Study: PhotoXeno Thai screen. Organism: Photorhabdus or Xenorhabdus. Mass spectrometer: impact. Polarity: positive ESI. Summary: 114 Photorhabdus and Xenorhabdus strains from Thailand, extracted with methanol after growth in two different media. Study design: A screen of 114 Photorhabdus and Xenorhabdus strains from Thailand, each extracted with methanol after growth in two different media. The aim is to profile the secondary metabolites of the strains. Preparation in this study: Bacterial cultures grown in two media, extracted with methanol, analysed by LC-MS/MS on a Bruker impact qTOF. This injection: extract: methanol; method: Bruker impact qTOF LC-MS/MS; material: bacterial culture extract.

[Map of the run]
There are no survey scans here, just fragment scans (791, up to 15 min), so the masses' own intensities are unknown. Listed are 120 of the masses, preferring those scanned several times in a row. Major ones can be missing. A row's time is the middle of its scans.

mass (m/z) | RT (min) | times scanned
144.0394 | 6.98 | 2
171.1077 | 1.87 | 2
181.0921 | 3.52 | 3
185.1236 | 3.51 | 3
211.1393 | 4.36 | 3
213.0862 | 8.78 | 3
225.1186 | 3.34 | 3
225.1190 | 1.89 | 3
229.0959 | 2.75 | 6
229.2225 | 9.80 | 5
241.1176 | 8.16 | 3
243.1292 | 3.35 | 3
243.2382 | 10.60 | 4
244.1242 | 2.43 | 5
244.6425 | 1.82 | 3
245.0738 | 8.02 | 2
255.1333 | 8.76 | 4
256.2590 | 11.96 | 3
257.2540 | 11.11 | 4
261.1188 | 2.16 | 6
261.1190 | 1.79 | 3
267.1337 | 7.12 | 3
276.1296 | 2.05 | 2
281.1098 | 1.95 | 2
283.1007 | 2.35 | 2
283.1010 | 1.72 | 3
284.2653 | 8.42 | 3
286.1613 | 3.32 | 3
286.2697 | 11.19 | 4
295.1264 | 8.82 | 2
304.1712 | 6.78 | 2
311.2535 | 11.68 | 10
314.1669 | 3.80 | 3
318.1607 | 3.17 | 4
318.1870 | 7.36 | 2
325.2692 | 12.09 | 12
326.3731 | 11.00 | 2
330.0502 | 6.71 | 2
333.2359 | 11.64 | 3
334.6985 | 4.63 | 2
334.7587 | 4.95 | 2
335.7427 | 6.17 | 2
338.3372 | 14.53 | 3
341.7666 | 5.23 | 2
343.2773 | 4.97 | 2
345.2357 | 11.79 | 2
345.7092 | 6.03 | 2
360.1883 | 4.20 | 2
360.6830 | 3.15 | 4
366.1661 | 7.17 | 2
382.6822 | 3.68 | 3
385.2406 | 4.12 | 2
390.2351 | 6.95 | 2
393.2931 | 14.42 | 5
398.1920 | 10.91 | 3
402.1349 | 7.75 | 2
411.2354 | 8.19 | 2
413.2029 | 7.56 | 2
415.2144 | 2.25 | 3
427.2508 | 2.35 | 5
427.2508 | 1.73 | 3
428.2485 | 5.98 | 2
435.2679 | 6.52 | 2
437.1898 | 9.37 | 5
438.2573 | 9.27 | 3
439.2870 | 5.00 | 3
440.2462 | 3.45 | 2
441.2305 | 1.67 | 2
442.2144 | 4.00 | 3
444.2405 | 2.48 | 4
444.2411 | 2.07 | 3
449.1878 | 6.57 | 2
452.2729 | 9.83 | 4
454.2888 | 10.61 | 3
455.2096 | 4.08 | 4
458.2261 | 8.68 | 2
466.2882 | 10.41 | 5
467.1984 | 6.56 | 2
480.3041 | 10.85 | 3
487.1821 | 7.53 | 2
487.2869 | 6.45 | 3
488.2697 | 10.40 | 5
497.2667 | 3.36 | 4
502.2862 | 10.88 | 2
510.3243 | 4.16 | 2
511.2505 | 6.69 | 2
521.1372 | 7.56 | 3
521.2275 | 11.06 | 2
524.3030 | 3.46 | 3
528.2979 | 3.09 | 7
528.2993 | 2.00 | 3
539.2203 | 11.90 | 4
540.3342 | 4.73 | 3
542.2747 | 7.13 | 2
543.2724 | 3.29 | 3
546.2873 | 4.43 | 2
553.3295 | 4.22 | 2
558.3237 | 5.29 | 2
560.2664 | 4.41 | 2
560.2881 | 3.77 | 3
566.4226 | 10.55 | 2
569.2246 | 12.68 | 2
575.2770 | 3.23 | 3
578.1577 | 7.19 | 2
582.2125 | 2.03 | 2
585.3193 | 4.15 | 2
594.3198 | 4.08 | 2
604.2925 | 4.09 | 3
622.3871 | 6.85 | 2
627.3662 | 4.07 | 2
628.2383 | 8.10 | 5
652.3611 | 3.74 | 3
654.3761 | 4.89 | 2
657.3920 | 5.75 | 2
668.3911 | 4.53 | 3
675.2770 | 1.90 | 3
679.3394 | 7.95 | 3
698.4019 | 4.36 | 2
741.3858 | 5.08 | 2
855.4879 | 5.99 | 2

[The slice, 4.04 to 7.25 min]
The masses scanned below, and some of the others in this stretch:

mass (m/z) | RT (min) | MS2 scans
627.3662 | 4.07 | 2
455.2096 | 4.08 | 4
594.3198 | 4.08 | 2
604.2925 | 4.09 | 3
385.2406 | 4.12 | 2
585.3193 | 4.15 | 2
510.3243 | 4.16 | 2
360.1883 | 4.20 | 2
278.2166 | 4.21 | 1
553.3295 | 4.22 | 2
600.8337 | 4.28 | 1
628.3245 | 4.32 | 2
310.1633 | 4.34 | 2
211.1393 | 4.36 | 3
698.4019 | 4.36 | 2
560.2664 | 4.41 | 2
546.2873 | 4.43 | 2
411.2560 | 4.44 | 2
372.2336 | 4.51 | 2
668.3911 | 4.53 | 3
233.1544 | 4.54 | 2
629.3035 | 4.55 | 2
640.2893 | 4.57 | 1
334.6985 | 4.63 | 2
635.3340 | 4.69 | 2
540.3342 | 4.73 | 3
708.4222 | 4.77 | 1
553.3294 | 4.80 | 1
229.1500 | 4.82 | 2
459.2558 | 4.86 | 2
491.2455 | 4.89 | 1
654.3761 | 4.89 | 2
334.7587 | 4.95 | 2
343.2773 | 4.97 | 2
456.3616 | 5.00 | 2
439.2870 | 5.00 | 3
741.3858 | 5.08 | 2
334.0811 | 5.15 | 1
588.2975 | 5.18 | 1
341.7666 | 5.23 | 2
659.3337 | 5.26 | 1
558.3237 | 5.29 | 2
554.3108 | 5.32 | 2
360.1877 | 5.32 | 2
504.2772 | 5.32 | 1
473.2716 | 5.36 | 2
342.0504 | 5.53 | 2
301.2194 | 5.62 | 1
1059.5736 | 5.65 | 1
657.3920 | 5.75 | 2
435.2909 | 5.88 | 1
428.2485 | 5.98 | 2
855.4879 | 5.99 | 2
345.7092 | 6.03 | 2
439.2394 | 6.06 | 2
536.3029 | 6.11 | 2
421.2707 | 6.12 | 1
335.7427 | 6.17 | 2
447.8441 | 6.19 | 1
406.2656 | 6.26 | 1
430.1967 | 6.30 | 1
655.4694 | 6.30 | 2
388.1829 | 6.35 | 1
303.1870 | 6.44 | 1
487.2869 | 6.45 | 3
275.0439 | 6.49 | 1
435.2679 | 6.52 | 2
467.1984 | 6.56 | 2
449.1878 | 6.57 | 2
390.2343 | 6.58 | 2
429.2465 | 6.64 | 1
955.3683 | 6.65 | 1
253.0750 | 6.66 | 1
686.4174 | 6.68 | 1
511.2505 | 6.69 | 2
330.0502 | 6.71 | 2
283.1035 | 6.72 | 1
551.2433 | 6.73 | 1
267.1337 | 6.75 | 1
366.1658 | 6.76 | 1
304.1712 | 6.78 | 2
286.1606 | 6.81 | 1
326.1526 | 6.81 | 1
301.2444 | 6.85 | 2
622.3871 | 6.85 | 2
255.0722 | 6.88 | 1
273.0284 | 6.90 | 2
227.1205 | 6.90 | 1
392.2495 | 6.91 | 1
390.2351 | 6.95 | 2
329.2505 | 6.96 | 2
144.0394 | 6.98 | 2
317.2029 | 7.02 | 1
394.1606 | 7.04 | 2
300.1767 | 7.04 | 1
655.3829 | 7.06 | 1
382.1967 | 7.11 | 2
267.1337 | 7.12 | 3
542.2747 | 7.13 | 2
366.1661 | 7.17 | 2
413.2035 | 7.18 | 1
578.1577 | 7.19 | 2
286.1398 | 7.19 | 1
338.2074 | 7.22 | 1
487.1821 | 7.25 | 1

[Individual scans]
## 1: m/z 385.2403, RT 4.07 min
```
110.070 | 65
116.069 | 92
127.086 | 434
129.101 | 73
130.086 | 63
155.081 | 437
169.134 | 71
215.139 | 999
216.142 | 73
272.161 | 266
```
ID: Likely formula C18H32N4O5 ([M+H]+, ion C18H33N4O5+). Class: Polypeptides.
Fragment ions:
215.139 C10H19N2O3+
169.134 C9H17N2O+
155.081 C7H11N2O2+
130.086 C6H12NO2+
129.101 C6H13N2O+
127.086 C6H11N2O+
116.069 C5H10NO2+
110.070 C5H8N3+

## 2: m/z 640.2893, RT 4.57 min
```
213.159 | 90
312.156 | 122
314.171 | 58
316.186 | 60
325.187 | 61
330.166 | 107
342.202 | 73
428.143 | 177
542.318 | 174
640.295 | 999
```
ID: Composition C30H43N5NaO9+; not identified further. Another ion of the same compound would help confirm this.

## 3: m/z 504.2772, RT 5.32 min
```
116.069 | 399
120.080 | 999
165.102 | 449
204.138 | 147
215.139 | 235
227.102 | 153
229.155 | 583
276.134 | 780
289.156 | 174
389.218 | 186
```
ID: Likely formula C25H37N5O6 ([M+H]+, ion C25H38N5O6+).
Fragment ions:
389.218 C20H29N4O4+
289.156 C16H21N2O3+
227.102 C10H15N2O4+
215.139 C10H19N2O3+
204.138 C13H18NO+
165.102 C9H13N2O+
116.069 C5H10NO2+

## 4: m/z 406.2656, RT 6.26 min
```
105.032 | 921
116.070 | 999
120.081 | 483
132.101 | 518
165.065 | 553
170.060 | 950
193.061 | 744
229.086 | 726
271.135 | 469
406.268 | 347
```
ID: Small ions: 116.070 C5H10NO2+.

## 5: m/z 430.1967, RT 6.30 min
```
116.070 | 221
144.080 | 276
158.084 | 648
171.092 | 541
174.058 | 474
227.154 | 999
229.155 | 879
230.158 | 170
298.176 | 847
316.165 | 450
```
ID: Small ions: 116.070 C5H10NO2+.

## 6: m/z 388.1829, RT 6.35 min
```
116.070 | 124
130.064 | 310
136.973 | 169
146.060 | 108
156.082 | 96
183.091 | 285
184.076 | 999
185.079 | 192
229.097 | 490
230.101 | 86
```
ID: Tentative formulas, best first: C20H26N3O5+, score 0.58. The first would be C20H25N3O5 as [M+H]+. Assuming C20H26N3O5+: assigned product ions: 184.076 C12H10NO+, 183.091 C12H11N2+, 156.082 C11H10N+, 146.060 C9H8NO+, 130.064 C9H8N+, 116.070 C5H10NO2+.

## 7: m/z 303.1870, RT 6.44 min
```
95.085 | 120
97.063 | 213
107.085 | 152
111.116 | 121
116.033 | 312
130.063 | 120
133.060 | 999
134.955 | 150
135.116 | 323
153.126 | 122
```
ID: Likely formula C14H26N2O5 ([M+H]+, ion C14H27N2O5+). This scan alone may not settle the call.
Fragment ions:
153.126 C10H17O+
135.116 C10H15+
133.060 C4H9N2O3+
130.063 C9H8N+
116.033 C4H6NO3+
111.116 C8H15+
107.085 C8H11+
97.063 C6H9O+
95.085 C7H11+

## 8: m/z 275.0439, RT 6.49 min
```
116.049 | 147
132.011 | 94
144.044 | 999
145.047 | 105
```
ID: Likely formula C13H10N2O3S ([M+H]+, ion C13H11N2O3S+).
Fragment ions:
144.044 C9H6NO+
132.011 C4H6NO2S+
116.049 C8H6N+
Candidates for C13H10N2O3S [M+H]+, with the chance of each:
15% Indolokine A4, O=C(C1=NC(C(=O)O)CS1)c1c[nH]c2ccccc12
85% something else

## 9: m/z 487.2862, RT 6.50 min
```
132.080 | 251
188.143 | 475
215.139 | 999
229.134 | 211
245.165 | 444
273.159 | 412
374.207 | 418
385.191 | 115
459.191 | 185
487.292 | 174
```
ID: Likely formula C26H38N4O5 ([M+H]+, ion C26H39N4O5+).
Fragment ions:
487.292 C26H39N4O5+ precursor
273.159 C16H21N2O2+
245.165 C15H21N2O+
229.134 C14H17N2O+
215.139 C10H19N2O3+
188.143 C13H18N+
132.080 C9H10N+

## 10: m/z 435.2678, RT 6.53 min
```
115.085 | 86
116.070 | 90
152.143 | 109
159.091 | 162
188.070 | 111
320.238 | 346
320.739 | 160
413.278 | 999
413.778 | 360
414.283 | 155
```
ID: Small ions: 152.143 C10H18N+, 116.070 C5H10NO2+, 115.085 C5H11N2O+.

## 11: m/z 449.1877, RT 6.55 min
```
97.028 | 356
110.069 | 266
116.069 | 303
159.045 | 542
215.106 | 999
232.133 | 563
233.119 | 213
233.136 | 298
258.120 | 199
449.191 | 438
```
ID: Tentative composition C22H29N2O8+. This scan alone may not settle the call.
Fragment ions:
449.191 C22H29N2O8+ precursor
233.136 C11H21O5+
232.133 C14H18NO2+
215.106 C14H15O2+
159.045 C10H7O2+
116.069 C5H10NO2+
97.028 C5H5O2+
Candidates for C22H28N2O8 [M+H]+, with the chance of each:
24% CC(=O)NC1CC(=O)OC1C(O)C(=O)NC(CC(C)C)C1Cc2cccc(O)c2C(=O)O1
76% something else

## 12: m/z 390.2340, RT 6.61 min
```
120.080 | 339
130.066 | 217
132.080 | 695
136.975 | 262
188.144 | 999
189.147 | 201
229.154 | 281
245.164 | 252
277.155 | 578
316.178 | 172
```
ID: Tentative composition C21H32N3O4+.
Fragment ions:
245.164 C15H21N2O+
229.154 C11H21N2O3+
188.144 C13H18N+
132.080 C9H10N+
130.066 C9H8N+

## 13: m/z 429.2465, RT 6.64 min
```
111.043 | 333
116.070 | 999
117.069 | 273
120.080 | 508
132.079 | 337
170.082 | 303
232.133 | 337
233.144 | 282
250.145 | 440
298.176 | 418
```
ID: Likely formula C23H32N4O4 ([M+H]+, ion C23H33N4O4+). This scan alone may not settle the call.
Fragment ions:
232.133 C14H18NO2+
170.082 C8H12NO3+
132.079 C9H10N+
117.069 C9H9+
116.070 C5H10NO2+
111.043 C6H7O2+

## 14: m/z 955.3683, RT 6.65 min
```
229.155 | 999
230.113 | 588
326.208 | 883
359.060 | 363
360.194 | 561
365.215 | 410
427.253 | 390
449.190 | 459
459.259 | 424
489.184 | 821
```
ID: Tentative composition C44H60N4NaO18+. Another ion of the same compound would help confirm this.

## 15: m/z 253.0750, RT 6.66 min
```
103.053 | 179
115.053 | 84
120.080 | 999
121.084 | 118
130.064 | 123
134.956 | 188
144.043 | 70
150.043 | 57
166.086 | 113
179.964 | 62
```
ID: Tentative formulas, best first: C10H13N4O2S+, score 0.12.

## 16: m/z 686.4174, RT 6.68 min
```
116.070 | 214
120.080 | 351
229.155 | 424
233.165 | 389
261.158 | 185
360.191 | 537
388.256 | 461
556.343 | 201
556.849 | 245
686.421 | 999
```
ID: Small ions: 116.070 C5H10NO2+.

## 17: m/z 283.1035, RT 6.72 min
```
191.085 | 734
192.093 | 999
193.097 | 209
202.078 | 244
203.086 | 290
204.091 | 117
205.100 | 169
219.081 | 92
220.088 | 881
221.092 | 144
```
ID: Reads as calcium adduct ion (CaC13H23O2S+).

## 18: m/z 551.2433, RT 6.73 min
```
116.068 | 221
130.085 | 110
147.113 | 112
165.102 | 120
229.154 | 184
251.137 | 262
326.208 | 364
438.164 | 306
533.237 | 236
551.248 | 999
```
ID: Losses from the precursor: H2O to 533.237. Small ions: 116.068 C5H10NO2+. Tentative formulas, best first: C29H35N4O7+, score 0.09.

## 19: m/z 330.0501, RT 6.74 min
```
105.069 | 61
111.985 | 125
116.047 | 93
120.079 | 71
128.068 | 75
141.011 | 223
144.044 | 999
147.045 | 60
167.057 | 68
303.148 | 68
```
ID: Likely Indolokine A3, O=C(O)CNC(=O)c1csc(C(=O)c2c[nH]c3ccccc23)n1 (C15H11N3O4S, [M+H]+). Class: Carboxylic acids and derivatives. This scan alone may not settle the call.
Fragment ions:
144.044 C9H6NO+
141.011 C5H5N2OS+
116.047 C8H6N+
111.985 C4H2NOS+
Candidates for C15H11N3O4S [M+H]+, with the chance of each:
70% Indolokine A3, O=C(O)CNC(=O)c1csc(C(=O)c2c[nH]c3ccccc23)n1
30% something else

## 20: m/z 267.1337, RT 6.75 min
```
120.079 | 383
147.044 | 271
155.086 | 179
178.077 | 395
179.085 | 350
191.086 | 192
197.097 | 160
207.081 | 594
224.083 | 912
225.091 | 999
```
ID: Reads as calcium adduct ion (CaC9H25NO5+).

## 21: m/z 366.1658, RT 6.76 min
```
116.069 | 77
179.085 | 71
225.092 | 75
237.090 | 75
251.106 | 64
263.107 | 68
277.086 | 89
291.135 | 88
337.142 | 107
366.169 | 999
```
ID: Tentative composition C22H24NO4+. This scan alone may not settle the call.
Fragment ions:
366.169 C22H24NO4+ precursor
337.142 C21H21O4+ (CH3N lost)
291.135 C20H19O2+ (C2H5NO2 lost)
277.086 C18H13O3+ (C4H11NO lost)
263.107 C18H15O2+
251.106 C17H15O2+
237.090 C16H13O2+
179.085 C14H11+
116.069 C5H10NO2+

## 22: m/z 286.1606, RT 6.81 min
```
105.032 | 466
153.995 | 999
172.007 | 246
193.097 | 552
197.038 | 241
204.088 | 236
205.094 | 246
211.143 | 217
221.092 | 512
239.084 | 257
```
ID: Tentative composition C14H24NO5+. This scan alone may not settle the call. Much of the strong signal is not assigned to this ion.

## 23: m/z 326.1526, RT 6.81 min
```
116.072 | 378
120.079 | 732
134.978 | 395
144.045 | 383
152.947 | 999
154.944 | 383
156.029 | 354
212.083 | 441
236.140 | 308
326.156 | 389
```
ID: Tentative composition C14H25NNaO6+. Another ion of the same compound would help confirm this.

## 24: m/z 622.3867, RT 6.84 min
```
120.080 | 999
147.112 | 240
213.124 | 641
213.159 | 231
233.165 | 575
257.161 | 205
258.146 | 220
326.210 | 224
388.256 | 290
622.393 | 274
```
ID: Unassigned.

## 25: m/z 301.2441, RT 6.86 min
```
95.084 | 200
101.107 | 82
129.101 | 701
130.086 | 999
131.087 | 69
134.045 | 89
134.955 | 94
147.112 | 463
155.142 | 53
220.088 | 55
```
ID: Likely formula C16H32N2O3 ([M+H]+, ion C16H33N2O3+). This scan alone may not settle the call.
Fragment ions:
155.142 C10H19O+
147.112 C6H15N2O2+
130.086 C6H12NO2+
129.101 C6H13N2O+
101.107 C5H13N2+
95.084 C7H11+
Candidates for C16H32N2O3 [M+H]+, with the chance of each:
29% Lys-C10:0, CCCCCCCCCC(=O)NC(CCCCN)C(=O)O
71% something else

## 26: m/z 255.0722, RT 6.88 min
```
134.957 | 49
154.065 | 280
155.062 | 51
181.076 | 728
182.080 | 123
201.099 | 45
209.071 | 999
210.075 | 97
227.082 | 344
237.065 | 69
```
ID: Likely formula C14H10N2O3 ([M+H]+, ion C14H11N2O3+).
Fragment ions:
237.065 C14H9N2O2+ (H2O lost)
227.082 C13H11N2O2+ (CO lost)
209.071 C13H9N2O+ (CH2O2 lost)
181.076 C12H9N2+ (C2H2O3 lost)
154.065 C11H8N+
Candidates for C14H10N2O3 [M+H]+, with the chance of each:
15% 9H-Pyrido(3,4-b)indole-3-carboxylic acid, 1-acetyl-, CC(=O)c1nc(C(=O)O)cc2c1[nH]c1ccccc12
10% O=C(O)c1cc2c([nH]c3ccccc32)c(C=CO)n1 (in silico)
75% something else

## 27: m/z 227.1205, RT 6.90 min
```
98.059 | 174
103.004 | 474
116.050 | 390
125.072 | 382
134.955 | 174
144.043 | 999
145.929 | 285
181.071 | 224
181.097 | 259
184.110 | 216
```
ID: No annotation.

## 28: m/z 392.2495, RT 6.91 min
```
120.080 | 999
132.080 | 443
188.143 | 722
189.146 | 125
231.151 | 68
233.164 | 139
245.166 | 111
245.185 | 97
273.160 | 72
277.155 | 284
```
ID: Tentatively Phe-Leu-Ile, CCC(C)C(NC(=O)C(CC(C)C)NC(=O)C(N)Cc1ccccc1)C(=O)O or a related isomer (C21H33N3O4, [M+H]+).
Fragment ions:
273.160 C16H21N2O2+
245.185 C12H25N2O3+
245.166 C15H21N2O+
233.164 C14H21N2O+
188.143 C13H18N+
132.080 C9H10N+
Candidates for C21H33N3O4 [M+H]+, with the chance of each:
6% Phe-Leu-Ile, CCC(C)C(NC(=O)C(CC(C)C)NC(=O)C(N)Cc1ccccc1)C(=O)O
4% Phe-Leu-Leu, CC(C)CC(NC(=O)C(CC(C)C)NC(=O)C(N)Cc1ccccc1)C(=O)O
4% Phe-Ile-Ile, CCC(C)C(NC(=O)C(NC(=O)C(N)Cc1ccccc1)C(C)CC)C(=O)O
86% something else

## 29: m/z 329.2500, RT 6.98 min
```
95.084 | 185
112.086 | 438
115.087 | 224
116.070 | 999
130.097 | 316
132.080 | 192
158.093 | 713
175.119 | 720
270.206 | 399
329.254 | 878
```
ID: Likely formula C16H32N4O3 ([M+H]+, ion C16H33N4O3+).
Fragment ions:
329.254 C16H33N4O3+ precursor
270.206 C15H28NO3+ (CH5N3 lost)
175.119 C6H15N4O2+
132.080 C9H10N+
130.097 C5H12N3O+
116.070 C5H10NO2+
115.087 C5H11N2O+
112.086 C5H10N3+
95.084 C7H11+

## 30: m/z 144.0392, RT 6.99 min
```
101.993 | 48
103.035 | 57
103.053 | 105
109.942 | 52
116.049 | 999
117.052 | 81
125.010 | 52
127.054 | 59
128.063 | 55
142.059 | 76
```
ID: Unassigned.

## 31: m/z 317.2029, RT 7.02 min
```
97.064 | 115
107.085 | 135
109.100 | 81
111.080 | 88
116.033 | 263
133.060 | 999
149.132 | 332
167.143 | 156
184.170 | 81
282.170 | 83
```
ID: Tentative formulas, best first: C15H29N2O5+, score 0.12.

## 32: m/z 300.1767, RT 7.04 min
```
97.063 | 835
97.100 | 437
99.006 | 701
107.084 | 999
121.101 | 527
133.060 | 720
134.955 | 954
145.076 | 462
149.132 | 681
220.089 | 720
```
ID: Tentative composition C15H26NO5+. This scan alone may not settle the call.
Fragment ions:
149.132 C11H17+
121.101 C9H13+
107.084 C8H11+
99.006 C4H3O3+
97.100 C7H13+
97.063 C6H9O+

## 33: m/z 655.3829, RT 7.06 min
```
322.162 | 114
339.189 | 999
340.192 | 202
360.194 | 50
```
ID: Tentative composition C30H56N4NaO10+. Another ion of the same compound would help confirm this.

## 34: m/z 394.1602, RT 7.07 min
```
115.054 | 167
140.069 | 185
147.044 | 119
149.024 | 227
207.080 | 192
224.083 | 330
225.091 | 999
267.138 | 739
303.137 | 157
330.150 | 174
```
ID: Tentative formulas, best first: C19H28N3O2S2+, score 0.24.

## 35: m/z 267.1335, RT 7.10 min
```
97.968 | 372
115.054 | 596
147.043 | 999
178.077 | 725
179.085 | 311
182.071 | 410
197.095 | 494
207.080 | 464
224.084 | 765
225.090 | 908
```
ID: Reads as calcium adduct ion (CaC9H25NO5+).

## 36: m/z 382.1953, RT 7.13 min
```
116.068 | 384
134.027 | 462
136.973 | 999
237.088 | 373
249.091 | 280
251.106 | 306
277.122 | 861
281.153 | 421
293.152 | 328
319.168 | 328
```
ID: No annotation.

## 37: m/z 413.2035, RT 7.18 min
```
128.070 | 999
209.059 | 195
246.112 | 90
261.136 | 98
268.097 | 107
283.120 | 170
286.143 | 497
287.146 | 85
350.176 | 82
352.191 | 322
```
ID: Tentative composition C23H29N2O5+.
Fragment ions:
352.191 C22H26NO3+ (CH3NO2 lost)
350.176 C22H24NO3+ (CH5NO2 lost)
286.143 C17H20NO3+
283.120 C20H15N2+
268.097 C16H14NO3+
261.136 C18H17N2+
246.112 C14H16NO3+
209.059 C14H9O2+
128.070 C6H10NO2+

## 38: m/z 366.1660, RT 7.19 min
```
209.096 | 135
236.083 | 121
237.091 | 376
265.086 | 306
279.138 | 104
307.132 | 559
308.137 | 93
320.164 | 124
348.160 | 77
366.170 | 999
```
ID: Tentative composition C22H24NO4+.
Fragment ions:
366.170 C22H24NO4+ precursor
348.160 C22H22NO3+ (H2O lost)
320.164 C21H22NO2+ (CH2O2 lost)
307.132 C20H19O3+ (C2H5NO lost)
279.138 C19H19O2+ (C3H5NO2 lost)
265.086 C17H13O3+
237.091 C16H13O2+
209.096 C15H13O+

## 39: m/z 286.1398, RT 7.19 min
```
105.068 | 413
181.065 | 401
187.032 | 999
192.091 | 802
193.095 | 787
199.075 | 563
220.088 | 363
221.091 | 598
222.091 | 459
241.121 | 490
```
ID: Tentative composition C17H20NO3+. This scan alone may not settle the call.

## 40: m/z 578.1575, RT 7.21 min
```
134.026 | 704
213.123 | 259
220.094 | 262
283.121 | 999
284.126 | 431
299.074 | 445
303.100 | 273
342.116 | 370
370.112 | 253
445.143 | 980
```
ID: No annotation.

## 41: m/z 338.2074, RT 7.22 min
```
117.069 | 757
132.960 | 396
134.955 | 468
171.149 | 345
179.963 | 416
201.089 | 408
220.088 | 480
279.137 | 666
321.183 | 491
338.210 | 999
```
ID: Losses from the precursor: NH3 to 321.183. Tentative formulas, best first: C14H32N3O4S+, score 0.44.

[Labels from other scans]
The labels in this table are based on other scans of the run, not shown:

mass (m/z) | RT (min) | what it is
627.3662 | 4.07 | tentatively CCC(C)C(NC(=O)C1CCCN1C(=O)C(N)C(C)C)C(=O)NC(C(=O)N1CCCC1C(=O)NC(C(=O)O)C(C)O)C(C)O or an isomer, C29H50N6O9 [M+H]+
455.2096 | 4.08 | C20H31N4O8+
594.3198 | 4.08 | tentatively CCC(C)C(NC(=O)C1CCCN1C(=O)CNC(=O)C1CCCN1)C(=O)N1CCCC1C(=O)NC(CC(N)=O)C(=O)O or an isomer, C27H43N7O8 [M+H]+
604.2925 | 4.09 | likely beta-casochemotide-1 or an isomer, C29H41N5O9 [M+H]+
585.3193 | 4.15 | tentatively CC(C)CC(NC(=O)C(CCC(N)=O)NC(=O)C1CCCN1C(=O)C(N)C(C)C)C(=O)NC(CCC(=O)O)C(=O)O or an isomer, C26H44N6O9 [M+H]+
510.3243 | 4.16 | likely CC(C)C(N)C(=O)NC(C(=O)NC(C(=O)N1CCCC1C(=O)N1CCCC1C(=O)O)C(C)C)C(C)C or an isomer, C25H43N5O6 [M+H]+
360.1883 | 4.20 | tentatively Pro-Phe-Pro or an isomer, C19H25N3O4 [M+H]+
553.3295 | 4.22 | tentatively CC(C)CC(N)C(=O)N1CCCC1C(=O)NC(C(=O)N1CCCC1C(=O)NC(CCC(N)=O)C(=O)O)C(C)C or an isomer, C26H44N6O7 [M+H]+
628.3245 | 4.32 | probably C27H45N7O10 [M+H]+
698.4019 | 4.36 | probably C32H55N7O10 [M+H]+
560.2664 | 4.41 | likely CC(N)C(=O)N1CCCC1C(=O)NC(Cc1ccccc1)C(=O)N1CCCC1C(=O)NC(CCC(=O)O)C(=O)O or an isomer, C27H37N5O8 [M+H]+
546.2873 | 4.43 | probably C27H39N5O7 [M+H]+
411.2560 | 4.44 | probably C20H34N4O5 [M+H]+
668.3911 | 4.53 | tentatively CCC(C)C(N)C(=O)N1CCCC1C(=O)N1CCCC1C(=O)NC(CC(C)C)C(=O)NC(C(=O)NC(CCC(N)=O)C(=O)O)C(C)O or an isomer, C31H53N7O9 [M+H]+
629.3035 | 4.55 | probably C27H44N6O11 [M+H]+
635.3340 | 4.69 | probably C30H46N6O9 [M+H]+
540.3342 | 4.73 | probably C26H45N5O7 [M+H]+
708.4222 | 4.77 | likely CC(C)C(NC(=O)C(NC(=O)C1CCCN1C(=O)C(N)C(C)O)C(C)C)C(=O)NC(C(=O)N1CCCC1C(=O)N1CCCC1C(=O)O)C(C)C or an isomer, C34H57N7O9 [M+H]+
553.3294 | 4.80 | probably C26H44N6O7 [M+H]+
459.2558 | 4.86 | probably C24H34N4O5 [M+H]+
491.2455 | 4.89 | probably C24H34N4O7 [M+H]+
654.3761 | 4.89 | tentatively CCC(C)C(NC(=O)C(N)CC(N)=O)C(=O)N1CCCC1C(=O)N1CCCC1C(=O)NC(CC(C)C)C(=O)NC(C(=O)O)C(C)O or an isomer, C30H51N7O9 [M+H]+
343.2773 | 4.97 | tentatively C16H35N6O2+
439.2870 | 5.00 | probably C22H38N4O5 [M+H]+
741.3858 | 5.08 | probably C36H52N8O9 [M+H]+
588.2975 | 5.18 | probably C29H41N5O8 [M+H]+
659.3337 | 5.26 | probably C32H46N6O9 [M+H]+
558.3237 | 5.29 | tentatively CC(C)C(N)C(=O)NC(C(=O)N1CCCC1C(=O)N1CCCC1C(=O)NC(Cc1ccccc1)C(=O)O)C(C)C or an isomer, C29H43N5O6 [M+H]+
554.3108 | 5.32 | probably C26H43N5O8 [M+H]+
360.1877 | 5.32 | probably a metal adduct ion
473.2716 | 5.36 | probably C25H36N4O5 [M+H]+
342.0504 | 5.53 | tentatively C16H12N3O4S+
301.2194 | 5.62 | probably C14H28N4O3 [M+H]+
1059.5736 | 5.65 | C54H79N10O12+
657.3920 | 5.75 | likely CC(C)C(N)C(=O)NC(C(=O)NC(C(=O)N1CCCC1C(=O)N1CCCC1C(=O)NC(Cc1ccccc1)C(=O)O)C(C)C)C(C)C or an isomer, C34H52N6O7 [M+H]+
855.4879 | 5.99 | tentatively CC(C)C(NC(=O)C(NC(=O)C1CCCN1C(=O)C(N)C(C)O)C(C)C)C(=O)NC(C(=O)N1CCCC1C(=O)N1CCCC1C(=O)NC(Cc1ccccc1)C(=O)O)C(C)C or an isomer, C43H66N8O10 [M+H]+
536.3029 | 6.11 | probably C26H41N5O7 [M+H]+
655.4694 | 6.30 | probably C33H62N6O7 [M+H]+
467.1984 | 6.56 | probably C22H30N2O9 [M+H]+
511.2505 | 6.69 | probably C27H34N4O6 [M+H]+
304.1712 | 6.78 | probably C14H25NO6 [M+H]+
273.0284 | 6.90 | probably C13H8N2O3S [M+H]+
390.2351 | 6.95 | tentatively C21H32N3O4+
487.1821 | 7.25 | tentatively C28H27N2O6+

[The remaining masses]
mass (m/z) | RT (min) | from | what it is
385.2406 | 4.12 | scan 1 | probably C18H32N4O5 [M+H]+
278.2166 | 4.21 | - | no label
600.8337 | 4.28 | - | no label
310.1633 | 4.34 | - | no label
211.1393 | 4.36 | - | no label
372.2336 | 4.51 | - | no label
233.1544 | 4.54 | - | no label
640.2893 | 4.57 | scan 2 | probably C30H43N5NaO9+
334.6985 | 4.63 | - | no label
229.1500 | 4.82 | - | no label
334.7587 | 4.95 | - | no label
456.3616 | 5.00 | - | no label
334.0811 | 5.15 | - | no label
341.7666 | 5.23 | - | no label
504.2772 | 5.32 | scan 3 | probably C25H37N5O6 [M+H]+
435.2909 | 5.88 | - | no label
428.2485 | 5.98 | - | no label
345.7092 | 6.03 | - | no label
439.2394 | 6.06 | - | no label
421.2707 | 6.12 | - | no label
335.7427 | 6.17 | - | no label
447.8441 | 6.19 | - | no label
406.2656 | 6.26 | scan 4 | no label
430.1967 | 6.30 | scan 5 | no label
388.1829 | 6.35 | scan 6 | no label
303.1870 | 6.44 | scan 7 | probably C14H26N2O5 [M+H]+
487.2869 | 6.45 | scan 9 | probably C26H38N4O5 [M+H]+
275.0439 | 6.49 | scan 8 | probably C13H10N2O3S [M+H]+
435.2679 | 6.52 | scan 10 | no label
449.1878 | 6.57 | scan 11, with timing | probably [M+H-H2O]+ of the molecule that gives 467.1984 (C22H30N2O9)
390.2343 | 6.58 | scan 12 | tentatively C21H32N3O4+
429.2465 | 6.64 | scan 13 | probably C23H32N4O4 [M+H]+
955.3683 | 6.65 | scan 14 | tentatively C44H60N4NaO18+
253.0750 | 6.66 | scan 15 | no label
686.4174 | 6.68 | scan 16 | no label
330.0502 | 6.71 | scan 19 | likely Indolokine A3, C15H11N3O4S [M+H]+
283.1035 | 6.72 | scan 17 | probably a calcium adduct ion
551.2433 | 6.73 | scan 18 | no label
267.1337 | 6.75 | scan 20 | probably a calcium adduct ion
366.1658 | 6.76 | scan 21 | tentatively C22H24NO4+
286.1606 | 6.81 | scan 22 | tentatively C14H24NO5+ (the spectrum may be mixed)
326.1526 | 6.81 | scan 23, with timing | probably [M+Na]+ of the molecule that gives 304.1712 (C14H25NO6)
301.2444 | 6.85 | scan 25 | probably C16H32N2O3 [M+H]+
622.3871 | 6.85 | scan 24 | no label
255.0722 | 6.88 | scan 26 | probably C14H10N2O3 [M+H]+
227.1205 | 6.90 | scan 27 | no label
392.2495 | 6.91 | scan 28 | tentatively Phe-Leu-Ile or an isomer, C21H33N3O4 [M+H]+
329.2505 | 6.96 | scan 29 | probably C16H32N4O3 [M+H]+
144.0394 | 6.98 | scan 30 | no label
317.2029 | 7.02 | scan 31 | no label
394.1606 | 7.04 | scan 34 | no label
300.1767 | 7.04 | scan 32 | tentatively C15H26NO5+
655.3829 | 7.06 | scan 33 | tentatively C30H56N4NaO10+
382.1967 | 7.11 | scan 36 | no label
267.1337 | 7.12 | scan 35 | probably a calcium adduct ion
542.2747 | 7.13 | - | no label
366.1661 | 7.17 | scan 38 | tentatively C22H24NO4+
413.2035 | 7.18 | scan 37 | tentatively C23H29N2O5+
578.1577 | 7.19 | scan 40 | no label
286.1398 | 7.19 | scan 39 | tentatively C17H20NO3+
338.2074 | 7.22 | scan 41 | no label

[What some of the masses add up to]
- At 6.56 min, 2 masses probably come from one molecule, C22H30N2O9: 467.1984 [M+H]+ and 449.1878 [M+H-H2O]+.
- At 6.78 min, 2 masses probably come from one molecule, C14H25NO6: 304.1712 [M+H]+ and 326.1526 [M+Na]+.